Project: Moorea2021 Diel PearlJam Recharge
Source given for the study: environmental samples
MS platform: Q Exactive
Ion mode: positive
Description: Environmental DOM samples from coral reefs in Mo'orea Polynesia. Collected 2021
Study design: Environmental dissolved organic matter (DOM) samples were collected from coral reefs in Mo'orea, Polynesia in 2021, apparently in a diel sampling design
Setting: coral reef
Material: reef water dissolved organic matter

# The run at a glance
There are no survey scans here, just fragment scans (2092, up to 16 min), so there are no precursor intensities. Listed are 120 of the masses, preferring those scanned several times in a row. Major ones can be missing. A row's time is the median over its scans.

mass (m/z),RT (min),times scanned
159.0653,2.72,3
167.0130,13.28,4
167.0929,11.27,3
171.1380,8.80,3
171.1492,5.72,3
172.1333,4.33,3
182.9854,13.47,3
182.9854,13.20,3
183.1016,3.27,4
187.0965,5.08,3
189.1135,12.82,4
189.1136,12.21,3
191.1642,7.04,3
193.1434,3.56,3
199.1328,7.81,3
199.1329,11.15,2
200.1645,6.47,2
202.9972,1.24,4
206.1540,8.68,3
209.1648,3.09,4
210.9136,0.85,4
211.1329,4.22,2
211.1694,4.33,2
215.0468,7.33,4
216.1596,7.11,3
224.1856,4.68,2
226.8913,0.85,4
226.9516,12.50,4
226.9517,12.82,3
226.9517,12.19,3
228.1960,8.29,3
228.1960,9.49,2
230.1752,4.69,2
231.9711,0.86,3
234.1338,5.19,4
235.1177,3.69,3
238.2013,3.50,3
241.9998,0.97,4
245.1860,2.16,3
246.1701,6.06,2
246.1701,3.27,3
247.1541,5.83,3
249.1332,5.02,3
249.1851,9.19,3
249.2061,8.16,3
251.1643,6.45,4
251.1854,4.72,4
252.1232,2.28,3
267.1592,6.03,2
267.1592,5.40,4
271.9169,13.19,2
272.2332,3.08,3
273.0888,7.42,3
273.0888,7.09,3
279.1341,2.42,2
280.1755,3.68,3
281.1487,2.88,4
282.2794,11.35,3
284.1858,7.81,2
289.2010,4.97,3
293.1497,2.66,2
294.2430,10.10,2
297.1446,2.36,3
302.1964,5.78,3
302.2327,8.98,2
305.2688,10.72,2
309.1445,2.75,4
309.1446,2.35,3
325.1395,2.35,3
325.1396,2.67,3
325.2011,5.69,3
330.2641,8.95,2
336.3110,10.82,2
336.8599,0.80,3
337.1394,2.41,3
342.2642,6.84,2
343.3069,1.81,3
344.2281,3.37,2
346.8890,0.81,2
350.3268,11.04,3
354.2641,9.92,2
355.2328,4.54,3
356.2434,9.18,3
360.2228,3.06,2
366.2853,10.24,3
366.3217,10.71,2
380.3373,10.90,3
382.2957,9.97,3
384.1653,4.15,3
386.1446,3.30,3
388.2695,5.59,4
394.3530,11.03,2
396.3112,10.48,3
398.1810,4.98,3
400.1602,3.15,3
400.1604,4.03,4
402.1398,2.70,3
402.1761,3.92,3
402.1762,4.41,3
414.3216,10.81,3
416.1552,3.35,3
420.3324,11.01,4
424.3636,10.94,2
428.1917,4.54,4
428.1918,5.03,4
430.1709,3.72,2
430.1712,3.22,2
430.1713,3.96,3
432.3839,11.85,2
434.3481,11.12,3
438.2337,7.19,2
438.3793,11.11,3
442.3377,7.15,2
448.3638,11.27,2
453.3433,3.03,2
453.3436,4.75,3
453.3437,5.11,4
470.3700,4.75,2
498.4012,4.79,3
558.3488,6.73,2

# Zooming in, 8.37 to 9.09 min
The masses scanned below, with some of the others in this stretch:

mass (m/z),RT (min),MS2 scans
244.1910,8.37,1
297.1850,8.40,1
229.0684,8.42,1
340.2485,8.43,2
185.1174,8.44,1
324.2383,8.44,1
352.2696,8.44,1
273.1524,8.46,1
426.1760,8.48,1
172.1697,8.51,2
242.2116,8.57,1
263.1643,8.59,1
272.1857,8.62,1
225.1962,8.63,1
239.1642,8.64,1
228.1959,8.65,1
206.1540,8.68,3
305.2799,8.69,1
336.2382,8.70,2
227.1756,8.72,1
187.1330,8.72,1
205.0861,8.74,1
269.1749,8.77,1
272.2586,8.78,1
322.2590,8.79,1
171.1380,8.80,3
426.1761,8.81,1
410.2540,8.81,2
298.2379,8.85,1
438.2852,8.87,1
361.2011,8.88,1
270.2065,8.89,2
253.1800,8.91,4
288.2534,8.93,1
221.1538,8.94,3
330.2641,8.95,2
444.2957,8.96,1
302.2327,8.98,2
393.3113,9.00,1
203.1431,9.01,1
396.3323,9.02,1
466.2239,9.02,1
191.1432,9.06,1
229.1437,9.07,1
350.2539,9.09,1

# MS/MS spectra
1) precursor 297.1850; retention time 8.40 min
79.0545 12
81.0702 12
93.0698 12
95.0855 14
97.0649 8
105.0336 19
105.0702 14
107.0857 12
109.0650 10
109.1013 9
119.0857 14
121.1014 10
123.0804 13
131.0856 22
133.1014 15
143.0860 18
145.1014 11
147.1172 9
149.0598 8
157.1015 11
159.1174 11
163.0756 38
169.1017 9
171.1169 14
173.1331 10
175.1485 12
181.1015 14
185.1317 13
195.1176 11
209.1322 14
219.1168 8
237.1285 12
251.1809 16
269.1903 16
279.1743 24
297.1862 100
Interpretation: The ion is C20H25O2+. Confidence 1.00.
Peak assignments:
- 297.1862 precursor
- 279.1743 C20H23O+ (loss of H2O)
- 269.1903 C19H25O+ (loss of CO)
- 237.1285 C17H17O+ (loss of C3H8O)
- 219.1168 C17H15+
- 209.1322 C16H17+ (loss of C4H8O2)
- 195.1176 C15H15+
- 185.1317 C14H17+
- 181.1015 C14H13+
- 175.1485 C13H19+
- 173.1331 C13H17+
- 171.1169 C13H15+
- 169.1017 C13H13+
- 163.0756 C10H11O2+
- 159.1174 C12H15+
- 157.1015 C12H13+
- 149.0598 C9H9O2+
- 147.1172 C11H15+
- 145.1014 C11H13+
- 143.0860 C11H11+
- 133.1014 C10H13+
- 131.0856 C10H11+
- 123.0804 C8H11O+
- 121.1014 C9H13+
- 119.0857 C9H11+
- 109.1013 C8H13+
- 109.0650 C7H9O+
- 107.0857 C8H11+
- 105.0702 C8H9+
- 105.0336 C7H5O+
- 97.0649 C6H9O+
- 95.0855 C7H11+
- 93.0698 C7H9+
- 81.0702 C6H9+
- 79.0545 C6H7+

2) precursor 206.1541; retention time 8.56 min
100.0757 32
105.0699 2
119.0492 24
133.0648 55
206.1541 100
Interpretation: The ion is C13H20NO+. Confidence 1.00. Class: Benzene and substituted derivatives.
Peak assignments:
- 206.1541 precursor
- 133.0648 C9H9O+ (loss of C4H11N)
- 119.0492 C8H7O+ (loss of C5H13N)
- 105.0699 C8H9+
- 100.0757 C5H10NO+

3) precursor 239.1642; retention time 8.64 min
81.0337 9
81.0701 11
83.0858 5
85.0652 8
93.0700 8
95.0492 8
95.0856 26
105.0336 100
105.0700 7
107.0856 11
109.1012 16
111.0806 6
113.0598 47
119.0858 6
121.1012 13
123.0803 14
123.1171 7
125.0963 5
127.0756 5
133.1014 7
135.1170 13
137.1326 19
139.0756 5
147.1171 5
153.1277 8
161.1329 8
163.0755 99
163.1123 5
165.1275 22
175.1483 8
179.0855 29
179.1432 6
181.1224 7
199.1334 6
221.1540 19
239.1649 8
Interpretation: The ion is C14H23O3+. Confidence 0.99.
Peak assignments:
- 239.1649 precursor
- 221.1540 C14H21O2+ (loss of H2O)
- 199.1334 C11H19O3+ (loss of C3H4)
- 181.1224 C11H17O2+ (loss of C3H6O)
- 179.1432 C12H19O+ (loss of C2H4O2)
- 175.1483 C13H19+ (loss of CH2O2 + H2O)
- 165.1275 C11H17O+ (loss of C3H6O2)
- 163.1123 C11H15O+ (loss of C3H8O2)
- 161.1329 C12H17+ (loss of C2H6O3)
- 153.1277 C10H17O+ (loss of C4H6O2)
- 147.1171 C11H15+ (loss of C3H8O3)
- 139.0756 C8H11O2+
- 137.1326 C10H17+
- 135.1170 C10H15+
- 133.1014 C10H13+
- 127.0756 C7H11O2+
- 125.0963 C8H13O+
- 123.1171 C9H15+
- 123.0803 C8H11O+
- 121.1012 C9H13+
- 119.0858 C9H11+
- 113.0598 C6H9O2+
- 111.0806 C7H11O+
- 109.1012 C8H13+
- 107.0856 C8H11+
- 105.0700 C8H9+
- 105.0336 C7H5O+
- 95.0856 C7H11+
- 95.0492 C6H7O+
- 93.0700 C7H9+
- 85.0652 C5H9O+
- 83.0858 C6H11+
- 81.0701 C6H9+
- 81.0337 C5H5O+

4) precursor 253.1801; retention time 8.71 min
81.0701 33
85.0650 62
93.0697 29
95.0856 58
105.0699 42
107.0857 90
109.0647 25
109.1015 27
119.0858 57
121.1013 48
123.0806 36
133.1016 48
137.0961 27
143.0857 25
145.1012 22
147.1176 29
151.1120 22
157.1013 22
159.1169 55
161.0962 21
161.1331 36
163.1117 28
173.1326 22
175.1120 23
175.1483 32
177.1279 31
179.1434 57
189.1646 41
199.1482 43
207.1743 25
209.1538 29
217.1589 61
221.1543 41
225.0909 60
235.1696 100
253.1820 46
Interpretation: Ion C15H25O3+, likely [M+H]+ of C15H24O3; structure open. Confidence 0.93.
Peak assignments:
- 253.1820 precursor
- 235.1696 C15H23O2+ (loss of H2O)
- 221.1543 C14H21O2+ (loss of CH4O)
- 217.1589 C15H21O+ (loss of 2 H2O)
- 209.1538 C13H21O2+ (loss of C2H4O)
- 207.1743 C14H23O+ (loss of CH2O2)
- 199.1482 C15H19+ (loss of 3 H2O)
- 189.1646 C14H21+ (loss of CH2O2 + H2O)
- 179.1434 C12H19O+ (loss of C3H6O2)
- 177.1279 C12H17O+ (loss of C3H8O2)
- 175.1483 C13H19+ (loss of C2H6O3)
- 175.1120 C12H15O+
- 173.1326 C13H17+
- 163.1117 C11H15O+ (loss of C4H10O2)
- 161.1331 C12H17+ (loss of C3H8O3)
- 159.1169 C12H15+
- 157.1013 C12H13+
- 151.1120 C10H15O+
- 147.1176 C11H15+
- 137.0961 C9H13O+
- 133.1016 C10H13+
- 123.0806 C8H11O+
- 121.1013 C9H13+
- 119.0858 C9H11+
- 109.1015 C8H13+
- 109.0647 C7H9O+
- 107.0857 C8H11+
- 105.0699 C8H9+
- 95.0856 C7H11+
- 93.0697 C7H9+
- 85.0650 C5H9O+
- 81.0701 C6H9+

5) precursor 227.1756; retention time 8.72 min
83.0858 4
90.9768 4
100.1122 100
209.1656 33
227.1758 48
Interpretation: The ion is C12H23N2O2+. Confidence 1.00.
Peak assignments:
- 227.1758 precursor
- 209.1656 C12H21N2O+ (loss of H2O)
- 100.1122 C6H14N+
- 83.0858 C6H11+

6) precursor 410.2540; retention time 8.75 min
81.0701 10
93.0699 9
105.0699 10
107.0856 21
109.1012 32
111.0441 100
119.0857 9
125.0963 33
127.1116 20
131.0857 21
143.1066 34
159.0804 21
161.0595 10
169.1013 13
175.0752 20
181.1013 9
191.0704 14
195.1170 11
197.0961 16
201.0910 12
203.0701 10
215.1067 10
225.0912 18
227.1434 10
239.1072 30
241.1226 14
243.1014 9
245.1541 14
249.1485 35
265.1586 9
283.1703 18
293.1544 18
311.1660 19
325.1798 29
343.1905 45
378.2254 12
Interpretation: Ion C22H36NO6+, likely [M+NH4]+ of C22H32O6; structure open. Confidence 0.98.
Peak assignments:
- 343.1905 C21H27O4+
- 325.1798 C21H25O3+
- 293.1544 C20H21O2+
- 283.1703 C19H23O2+
- 265.1586 C19H21O+
- 249.1485 C15H21O3+
- 245.1541 C16H21O2+
- 225.0912 C15H13O2+
- 215.1067 C14H15O2+
- 203.0701 C12H11O3+
- 201.0910 C13H13O2+
- 197.0961 C14H13O+
- 195.1170 C15H15+
- 191.0704 C11H11O3+
- 181.1013 C14H13+
- 175.0752 C11H11O2+
- 169.1013 C13H13+
- 161.0595 C10H9O2+
- 159.0804 C11H11O+
- 143.1066 C8H15O2+
- 131.0857 C10H11+
- 127.1116 C8H15O+
- 125.0963 C8H13O+
- 119.0857 C9H11+
- 111.0441 C6H7O2+
- 109.1012 C8H13+
- 107.0856 C8H11+
- 105.0699 C8H9+
- 93.0699 C7H9+
- 81.0701 C6H9+

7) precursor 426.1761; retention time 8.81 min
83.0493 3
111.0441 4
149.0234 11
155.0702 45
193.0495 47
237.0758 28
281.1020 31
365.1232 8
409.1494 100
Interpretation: Ion C20H28NO9+, likely [M+NH4]+ of C20H24O9; structure open. Confidence 0.94. Class: Carboxylic acids and derivatives.
Peak assignments:
- 409.1494 C20H25O9+ (loss of NH3)
- 365.1232 C18H21O8+ (loss of C2H7NO)
- 281.1020 C14H17O6+
- 237.0758 C12H13O5+
- 193.0495 C10H9O4+
- 155.0702 C8H11O3+
- 149.0234 C8H5O3+
Possible structures for C20H24O9 [M+NH4]+ (probability):
- 10% O=C1CCCCC(=O)OCCOC(=O)c2cccc(c2)C(=O)OCCOCCO1
- 5% O=C1CCCCC(=O)OCCOC(=O)c2ccccc2C(=O)OCCOCCO1
- 85% other

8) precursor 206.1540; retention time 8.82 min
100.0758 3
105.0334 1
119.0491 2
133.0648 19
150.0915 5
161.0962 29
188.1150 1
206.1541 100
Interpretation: Ion C13H20NO+, likely [M+H]+ of C13H19NO; structure open. Confidence 0.98.
Peak assignments:
- 206.1541 precursor
- 161.0962 C11H13O+ (loss of C2H7N)
- 150.0915 C9H12NO+ (loss of C4H8)
- 133.0648 C9H9O+ (loss of C4H11N)
- 119.0491 C8H7O+ (loss of C5H13N)
- 105.0334 C7H5O+
- 100.0758 C5H10NO+

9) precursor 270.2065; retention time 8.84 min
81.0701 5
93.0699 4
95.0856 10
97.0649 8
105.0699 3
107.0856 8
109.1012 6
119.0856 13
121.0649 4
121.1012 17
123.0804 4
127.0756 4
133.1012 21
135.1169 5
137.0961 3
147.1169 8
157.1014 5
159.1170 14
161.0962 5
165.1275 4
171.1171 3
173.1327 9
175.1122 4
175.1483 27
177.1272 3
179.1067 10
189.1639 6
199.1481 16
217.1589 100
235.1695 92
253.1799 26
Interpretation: Ion C15H28NO3+, likely [M+NH4]+ of C15H24O3; structure open. Confidence 1.00.
Peak assignments:
- 253.1799 C15H25O3+ (loss of NH3)
- 235.1695 C15H23O2+ (loss of H2O + NH3)
- 217.1589 C15H21O+ (loss of 2 H2O + NH3)
- 199.1481 C15H19+
- 189.1639 C14H21+
- 175.1483 C13H19+
- 173.1327 C13H17+
- 159.1170 C12H15+
- 157.1014 C12H13+
- 147.1169 C11H15+
- 135.1169 C10H15+
- 133.1012 C10H13+
- 123.0804 C8H11O+
- 121.1012 C9H13+
- 119.0856 C9H11+
- 109.1012 C8H13+
- 107.0856 C8H11+
- 97.0649 C6H9O+
- 95.0856 C7H11+
- 81.0701 C6H9+

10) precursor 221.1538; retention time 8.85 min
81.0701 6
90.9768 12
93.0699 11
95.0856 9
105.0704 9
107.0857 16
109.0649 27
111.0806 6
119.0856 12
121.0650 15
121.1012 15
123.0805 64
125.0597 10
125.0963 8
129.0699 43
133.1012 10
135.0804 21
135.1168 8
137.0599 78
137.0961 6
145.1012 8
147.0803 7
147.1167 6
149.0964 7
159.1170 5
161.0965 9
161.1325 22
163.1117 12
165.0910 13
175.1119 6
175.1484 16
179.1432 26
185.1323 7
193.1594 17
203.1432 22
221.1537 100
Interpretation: The ion is C14H21O2+. Confidence 1.00.
Peak assignments:
- 221.1537 precursor
- 203.1432 C14H19O+ (loss of H2O)
- 193.1594 C13H21O+ (loss of CO)
- 185.1323 C14H17+ (loss of 2 H2O)
- 179.1432 C12H19O+ (loss of C2H2O)
- 175.1484 C13H19+ (loss of CH2O2)
- 175.1119 C12H15O+ (loss of C2H6O)
- 165.0910 C10H13O2+ (loss of C4H8)
- 163.1117 C11H15O+ (loss of C3H6O)
- 161.1325 C12H17+ (loss of C2H4O2)
- 161.0965 C11H13O+ (loss of C3H8O)
- 159.1170 C12H15+ (loss of C2H6O2)
- 149.0964 C10H13O+ (loss of C4H8O)
- 147.1167 C11H15+ (loss of C3H6O2)
- 147.0803 C10H11O+ (loss of C4H10O)
- 145.1012 C11H13+ (loss of C3H8O2)
- 137.0961 C9H13O+ (loss of C5H8O)
- 137.0599 C8H9O2+ (loss of C6H12)
- 135.1168 C10H15+ (loss of C4H6O2)
- 135.0804 C9H11O+ (loss of C5H10O)
- 133.1012 C10H13+ (loss of C4H8O2)
- 125.0963 C8H13O+ (loss of C6H8O)
- 125.0597 C7H9O2+ (loss of C7H12)
- 123.0805 C8H11O+ (loss of C6H10O)
- 121.1012 C9H13+
- 121.0650 C8H9O+
- 119.0856 C9H11+
- 111.0806 C7H11O+
- 109.0649 C7H9O+
- 107.0857 C8H11+
- 105.0704 C8H9+
- 95.0856 C7H11+
- 93.0699 C7H9+
- 81.0701 C6H9+

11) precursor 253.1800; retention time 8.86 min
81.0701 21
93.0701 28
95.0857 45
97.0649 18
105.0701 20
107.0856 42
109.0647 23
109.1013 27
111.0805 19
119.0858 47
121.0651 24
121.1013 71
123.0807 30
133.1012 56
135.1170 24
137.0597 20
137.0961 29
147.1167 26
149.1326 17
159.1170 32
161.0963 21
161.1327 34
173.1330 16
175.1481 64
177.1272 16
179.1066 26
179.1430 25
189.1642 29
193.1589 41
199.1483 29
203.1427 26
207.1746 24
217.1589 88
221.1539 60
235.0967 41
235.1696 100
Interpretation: The ion is C15H25O3+. Confidence 1.00.
Peak assignments:
- 235.1696 C15H23O2+ (loss of H2O)
- 221.1539 C14H21O2+ (loss of CH4O)
- 217.1589 C15H21O+ (loss of 2 H2O)
- 207.1746 C14H23O+ (loss of CH2O2)
- 203.1427 C14H19O+
- 199.1483 C15H19+ (loss of 3 H2O)
- 193.1589 C13H21O+ (loss of C2H4O2)
- 189.1642 C14H21+ (loss of CH2O2 + H2O)
- 179.1430 C12H19O+ (loss of C3H6O2)
- 179.1066 C11H15O2+ (loss of C4H10O)
- 177.1272 C12H17O+ (loss of C3H8O2)
- 175.1481 C13H19+ (loss of C2H6O3)
- 173.1330 C13H17+
- 161.1327 C12H17+ (loss of C3H8O3)
- 159.1170 C12H15+
- 149.1326 C11H17+
- 147.1167 C11H15+
- 137.0961 C9H13O+
- 137.0597 C8H9O2+
- 135.1170 C10H15+
- 133.1012 C10H13+
- 123.0807 C8H11O+
- 121.1013 C9H13+
- 121.0651 C8H9O+
- 119.0858 C9H11+
- 111.0805 C7H11O+
- 109.1013 C8H13+
- 109.0647 C7H9O+
- 107.0856 C8H11+
- 105.0701 C8H9+
- 97.0649 C6H9O+
- 95.0857 C7H11+
- 93.0701 C7H9+
- 81.0701 C6H9+

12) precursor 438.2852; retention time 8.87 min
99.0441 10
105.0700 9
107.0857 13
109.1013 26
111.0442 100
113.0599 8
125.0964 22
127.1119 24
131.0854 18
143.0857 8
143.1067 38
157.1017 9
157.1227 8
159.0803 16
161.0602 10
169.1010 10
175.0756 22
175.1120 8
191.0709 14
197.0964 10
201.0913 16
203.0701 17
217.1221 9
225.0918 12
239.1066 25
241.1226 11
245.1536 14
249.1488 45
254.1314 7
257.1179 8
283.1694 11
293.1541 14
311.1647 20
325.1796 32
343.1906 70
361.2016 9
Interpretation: Best ion formula, uncertain: C24H40NO6+. Confidence 0.86.
Peak assignments:
- 361.2016 C21H29O5+
- 343.1906 C21H27O4+
- 325.1796 C21H25O3+
- 249.1488 C15H21O3+
- 245.1536 C16H21O2+
- 239.1066 C16H15O2+
- 225.0918 C15H13O2+
- 217.1221 C14H17O2+
- 203.0701 C12H11O3+
- 201.0913 C13H13O2+
- 197.0964 C14H13O+
- 191.0709 C11H11O3+
- 175.1120 C12H15O+
- 175.0756 C11H11O2+
- 169.1010 C13H13+
- 161.0602 C10H9O2+
- 159.0803 C11H11O+
- 157.1227 C9H17O2+
- 157.1017 C12H13+
- 143.1067 C8H15O2+
- 143.0857 C11H11+
- 131.0854 C10H11+
- 127.1119 C8H15O+
- 125.0964 C8H13O+
- 113.0599 C6H9O2+
- 111.0442 C6H7O2+
- 109.1013 C8H13+
- 107.0857 C8H11+
- 105.0700 C8H9+
- 99.0441 C5H7O2+

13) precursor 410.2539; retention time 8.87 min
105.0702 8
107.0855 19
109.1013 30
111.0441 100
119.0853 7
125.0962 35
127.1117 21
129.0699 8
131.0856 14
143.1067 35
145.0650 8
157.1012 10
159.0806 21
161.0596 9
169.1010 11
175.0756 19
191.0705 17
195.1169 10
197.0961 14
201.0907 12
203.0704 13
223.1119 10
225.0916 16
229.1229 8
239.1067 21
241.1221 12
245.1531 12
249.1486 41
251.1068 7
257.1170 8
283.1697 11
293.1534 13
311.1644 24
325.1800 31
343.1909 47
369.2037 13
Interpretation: Ion C22H36NO6+, likely [M+NH4]+ of C22H32O6; structure open. Confidence 0.99.
Peak assignments:
- 343.1909 C21H27O4+
- 325.1800 C21H25O3+
- 311.1644 C20H23O3+
- 293.1534 C20H21O2+
- 283.1697 C19H23O2+
- 249.1486 C15H21O3+
- 245.1531 C16H21O2+
- 225.0916 C15H13O2+
- 223.1119 C16H15O+
- 203.0704 C12H11O3+
- 201.0907 C13H13O2+
- 197.0961 C14H13O+
- 195.1169 C15H15+
- 191.0705 C11H11O3+
- 175.0756 C11H11O2+
- 169.1010 C13H13+
- 161.0596 C10H9O2+
- 159.0806 C11H11O+
- 157.1012 C12H13+
- 145.0650 C10H9O+
- 143.1067 C8H15O2+
- 131.0856 C10H11+
- 129.0699 C10H9+
- 127.1117 C8H15O+
- 125.0962 C8H13O+
- 119.0853 C9H11+
- 111.0441 C6H7O2+
- 109.1013 C8H13+
- 107.0855 C8H11+
- 105.0702 C8H9+

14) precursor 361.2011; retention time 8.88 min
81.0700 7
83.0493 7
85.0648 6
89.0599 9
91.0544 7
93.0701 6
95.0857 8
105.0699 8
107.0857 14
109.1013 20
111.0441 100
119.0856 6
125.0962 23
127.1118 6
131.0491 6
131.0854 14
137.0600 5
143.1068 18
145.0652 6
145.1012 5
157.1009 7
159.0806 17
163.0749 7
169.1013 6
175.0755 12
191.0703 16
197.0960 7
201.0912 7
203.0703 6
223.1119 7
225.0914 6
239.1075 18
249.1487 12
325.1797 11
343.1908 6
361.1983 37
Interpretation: The ion is C21H29O5+. Confidence 1.00.
Peak assignments:
- 361.1983 precursor
- 343.1908 C21H27O4+ (loss of H2O)
- 325.1797 C21H25O3+ (loss of 2 H2O)
- 249.1487 C15H21O3+
- 203.0703 C12H11O3+
- 201.0912 C13H13O2+
- 197.0960 C14H13O+
- 191.0703 C11H11O3+
- 175.0755 C11H11O2+
- 169.1013 C13H13+
- 163.0749 C10H11O2+
- 159.0806 C11H11O+
- 157.1009 C12H13+
- 145.1012 C11H13+
- 145.0652 C10H9O+
- 143.1068 C8H15O2+
- 137.0600 C8H9O2+
- 131.0854 C10H11+
- 131.0491 C9H7O+
- 127.1118 C8H15O+
- 125.0962 C8H13O+
- 119.0856 C9H11+
- 111.0441 C6H7O2+
- 109.1013 C8H13+
- 107.0857 C8H11+
- 105.0699 C8H9+
- 95.0857 C7H11+
- 93.0701 C7H9+
- 91.0544 C7H7+
- 85.0648 C5H9O+
- 83.0493 C5H7O+
- 81.0700 C6H9+

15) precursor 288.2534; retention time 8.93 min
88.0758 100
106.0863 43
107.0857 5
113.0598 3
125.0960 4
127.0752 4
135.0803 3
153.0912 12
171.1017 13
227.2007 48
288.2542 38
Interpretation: Ion C16H34NO3+, likely [M+H]+ of C16H33NO3; structure open. Confidence 0.96. Class: Fatty Acyls.
Peak assignments:
- 288.2542 precursor
- 227.2007 C14H27O2+ (loss of C2H7NO)
- 153.0912 C9H13O2+
- 107.0857 C8H11+
- 106.0863 C4H12NO2+
- 88.0758 C4H10NO+

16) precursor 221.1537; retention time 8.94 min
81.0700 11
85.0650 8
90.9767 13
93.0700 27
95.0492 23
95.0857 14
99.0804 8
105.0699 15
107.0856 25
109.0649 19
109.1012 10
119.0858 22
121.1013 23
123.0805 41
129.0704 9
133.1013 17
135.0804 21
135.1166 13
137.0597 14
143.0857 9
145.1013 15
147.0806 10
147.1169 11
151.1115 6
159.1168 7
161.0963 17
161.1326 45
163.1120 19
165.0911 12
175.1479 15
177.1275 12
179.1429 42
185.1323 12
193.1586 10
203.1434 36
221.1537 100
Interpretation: The ion is C14H21O2+. Confidence 1.00.
Peak assignments:
- 221.1537 precursor
- 203.1434 C14H19O+ (loss of H2O)
- 193.1586 C13H21O+ (loss of CO)
- 185.1323 C14H17+ (loss of 2 H2O)
- 179.1429 C12H19O+ (loss of C2H2O)
- 177.1275 C12H17O+ (loss of C2H4O)
- 175.1479 C13H19+ (loss of CH2O2)
- 165.0911 C10H13O2+ (loss of C4H8)
- 163.1120 C11H15O+ (loss of C3H6O)
- 161.1326 C12H17+ (loss of C2H4O2)
- 161.0963 C11H13O+ (loss of C3H8O)
- 159.1168 C12H15+ (loss of C2H6O2)
- 151.1115 C10H15O+ (loss of C4H6O)
- 147.1169 C11H15+ (loss of C3H6O2)
- 147.0806 C10H11O+ (loss of C4H10O)
- 145.1013 C11H13+ (loss of C3H8O2)
- 143.0857 C11H11+
- 137.0597 C8H9O2+ (loss of C6H12)
- 135.1166 C10H15+ (loss of C4H6O2)
- 135.0804 C9H11O+ (loss of C5H10O)
- 133.1013 C10H13+ (loss of C4H8O2)
- 123.0805 C8H11O+ (loss of C6H10O)
- 121.1013 C9H13+
- 119.0858 C9H11+
- 109.1012 C8H13+
- 109.0649 C7H9O+
- 107.0856 C8H11+
- 105.0699 C8H9+
- 99.0804 C6H11O+
- 95.0857 C7H11+
- 95.0492 C6H7O+
- 93.0700 C7H9+
- 85.0650 C5H9O+
- 81.0700 C6H9+

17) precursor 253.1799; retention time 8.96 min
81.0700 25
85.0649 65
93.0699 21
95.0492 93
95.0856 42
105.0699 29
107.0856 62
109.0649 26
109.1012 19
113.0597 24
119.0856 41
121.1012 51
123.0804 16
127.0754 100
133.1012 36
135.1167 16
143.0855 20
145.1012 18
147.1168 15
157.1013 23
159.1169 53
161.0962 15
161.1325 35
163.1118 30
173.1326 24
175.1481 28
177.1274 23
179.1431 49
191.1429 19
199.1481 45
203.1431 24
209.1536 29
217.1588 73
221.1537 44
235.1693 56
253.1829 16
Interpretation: The ion is C15H25O3+. Confidence 1.00.
Peak assignments:
- 253.1829 precursor
- 235.1693 C15H23O2+ (loss of H2O)
- 221.1537 C14H21O2+ (loss of CH4O)
- 217.1588 C15H21O+ (loss of 2 H2O)
- 209.1536 C13H21O2+ (loss of C2H4O)
- 203.1431 C14H19O+
- 199.1481 C15H19+ (loss of 3 H2O)
- 191.1429 C13H19O+ (loss of C2H6O2)
- 179.1431 C12H19O+ (loss of C3H6O2)
- 177.1274 C12H17O+ (loss of C3H8O2)
- 175.1481 C13H19+ (loss of C2H6O3)
- 173.1326 C13H17+
- 163.1118 C11H15O+ (loss of C4H10O2)
- 161.1325 C12H17+ (loss of C3H8O3)
- 159.1169 C12H15+
- 157.1013 C12H13+
- 147.1168 C11H15+
- 135.1167 C10H15+
- 133.1012 C10H13+
- 127.0754 C7H11O2+
- 123.0804 C8H11O+
- 121.1012 C9H13+
- 119.0856 C9H11+
- 113.0597 C6H9O2+
- 109.1012 C8H13+
- 109.0649 C7H9O+
- 107.0856 C8H11+
- 105.0699 C8H9+
- 95.0856 C7H11+
- 95.0492 C6H7O+
- 93.0699 C7H9+
- 85.0649 C5H9O+
- 81.0700 C6H9+

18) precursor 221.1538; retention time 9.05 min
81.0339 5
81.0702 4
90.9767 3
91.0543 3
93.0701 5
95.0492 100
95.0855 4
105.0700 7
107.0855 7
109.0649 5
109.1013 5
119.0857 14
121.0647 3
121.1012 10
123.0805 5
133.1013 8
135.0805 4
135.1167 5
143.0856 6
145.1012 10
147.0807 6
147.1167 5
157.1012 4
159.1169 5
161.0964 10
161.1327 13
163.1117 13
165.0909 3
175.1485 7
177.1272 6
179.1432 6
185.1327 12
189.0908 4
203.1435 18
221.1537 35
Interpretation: The ion is C14H21O2+. Confidence 1.00.
Peak assignments:
- 221.1537 precursor
- 203.1435 C14H19O+ (loss of H2O)
- 185.1327 C14H17+ (loss of 2 H2O)
- 179.1432 C12H19O+ (loss of C2H2O)
- 177.1272 C12H17O+ (loss of C2H4O)
- 175.1485 C13H19+ (loss of CH2O2)
- 163.1117 C11H15O+ (loss of C3H6O)
- 161.1327 C12H17+ (loss of C2H4O2)
- 161.0964 C11H13O+ (loss of C3H8O)
- 159.1169 C12H15+ (loss of C2H6O2)
- 147.1167 C11H15+ (loss of C3H6O2)
- 147.0807 C10H11O+ (loss of C4H10O)
- 145.1012 C11H13+ (loss of C3H8O2)
- 143.0856 C11H11+
- 135.1167 C10H15+ (loss of C4H6O2)
- 133.1013 C10H13+ (loss of C4H8O2)
- 123.0805 C8H11O+ (loss of C6H10O)
- 121.1012 C9H13+
- 119.0857 C9H11+
- 109.1013 C8H13+
- 109.0649 C7H9O+
- 107.0855 C8H11+
- 105.0700 C8H9+
- 95.0855 C7H11+
- 95.0492 C6H7O+
- 93.0701 C7H9+
- 81.0702 C6H9+
- 81.0339 C5H5O+

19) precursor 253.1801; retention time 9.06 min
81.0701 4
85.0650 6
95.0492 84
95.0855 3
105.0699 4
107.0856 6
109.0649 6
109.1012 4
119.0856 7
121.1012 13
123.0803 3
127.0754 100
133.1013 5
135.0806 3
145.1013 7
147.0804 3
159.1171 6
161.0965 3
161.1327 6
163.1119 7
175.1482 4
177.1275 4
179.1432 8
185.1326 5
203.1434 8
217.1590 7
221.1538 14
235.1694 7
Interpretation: The ion is C15H25O3+. Confidence 1.00.
Peak assignments:
- 235.1694 C15H23O2+ (loss of H2O)
- 221.1538 C14H21O2+ (loss of CH4O)
- 217.1590 C15H21O+ (loss of 2 H2O)
- 203.1434 C14H19O+
- 185.1326 C14H17+
- 179.1432 C12H19O+ (loss of C3H6O2)
- 177.1275 C12H17O+ (loss of C3H8O2)
- 175.1482 C13H19+ (loss of C2H6O3)
- 163.1119 C11H15O+ (loss of C4H10O2)
- 161.1327 C12H17+ (loss of C3H8O3)
- 159.1171 C12H15+
- 133.1013 C10H13+
- 127.0754 C7H11O2+
- 121.1012 C9H13+
- 119.0856 C9H11+
- 109.0649 C7H9O+
- 107.0856 C8H11+
- 95.0492 C6H7O+
- 85.0650 C5H9O+
- 81.0701 C6H9+

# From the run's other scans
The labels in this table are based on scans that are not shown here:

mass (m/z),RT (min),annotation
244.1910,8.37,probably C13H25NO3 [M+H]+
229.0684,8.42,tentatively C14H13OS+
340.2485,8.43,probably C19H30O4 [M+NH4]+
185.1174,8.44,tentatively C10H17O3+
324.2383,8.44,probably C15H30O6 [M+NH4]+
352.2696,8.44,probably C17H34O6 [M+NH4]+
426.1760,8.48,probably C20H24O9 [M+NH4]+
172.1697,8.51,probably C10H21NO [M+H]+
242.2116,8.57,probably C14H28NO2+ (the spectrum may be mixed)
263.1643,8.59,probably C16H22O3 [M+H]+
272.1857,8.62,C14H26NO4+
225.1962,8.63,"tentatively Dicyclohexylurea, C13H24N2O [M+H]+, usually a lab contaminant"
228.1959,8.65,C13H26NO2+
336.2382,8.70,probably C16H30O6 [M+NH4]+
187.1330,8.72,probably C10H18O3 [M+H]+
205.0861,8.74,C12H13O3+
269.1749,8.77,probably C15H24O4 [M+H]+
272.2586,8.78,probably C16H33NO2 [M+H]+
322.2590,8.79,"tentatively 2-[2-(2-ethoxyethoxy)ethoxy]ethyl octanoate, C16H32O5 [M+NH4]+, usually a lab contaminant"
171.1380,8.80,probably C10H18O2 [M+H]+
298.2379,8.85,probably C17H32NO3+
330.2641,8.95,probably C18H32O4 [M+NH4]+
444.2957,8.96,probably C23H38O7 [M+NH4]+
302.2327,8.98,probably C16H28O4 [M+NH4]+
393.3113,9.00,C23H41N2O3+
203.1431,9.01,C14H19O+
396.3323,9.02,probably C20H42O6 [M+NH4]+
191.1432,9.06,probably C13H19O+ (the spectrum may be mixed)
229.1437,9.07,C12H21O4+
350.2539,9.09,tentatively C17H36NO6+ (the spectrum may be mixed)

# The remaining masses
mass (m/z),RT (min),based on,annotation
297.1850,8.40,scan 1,C20H25O2+
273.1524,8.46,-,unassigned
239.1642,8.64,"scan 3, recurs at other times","C14H23O3+ (perhaps background, or a peak's tail)"
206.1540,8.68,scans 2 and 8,probably C13H19NO [M+H]+
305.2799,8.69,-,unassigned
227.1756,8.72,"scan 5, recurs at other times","C12H23N2O2+ (perhaps background, or a peak's tail)"
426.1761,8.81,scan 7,probably C20H24O9 [M+NH4]+
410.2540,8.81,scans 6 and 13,probably C22H32O6 [M+NH4]+
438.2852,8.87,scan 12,tentatively C24H40NO6+
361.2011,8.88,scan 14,C21H29O5+
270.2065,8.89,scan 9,probably C15H24O3 [M+NH4]+
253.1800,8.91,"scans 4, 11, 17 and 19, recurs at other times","probably C15H24O3 [M+H]+ (perhaps background, or a peak's tail)"
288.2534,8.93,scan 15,probably C16H33NO3 [M+H]+
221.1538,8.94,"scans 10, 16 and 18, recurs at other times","C14H21O2+ (perhaps background, or a peak's tail)"
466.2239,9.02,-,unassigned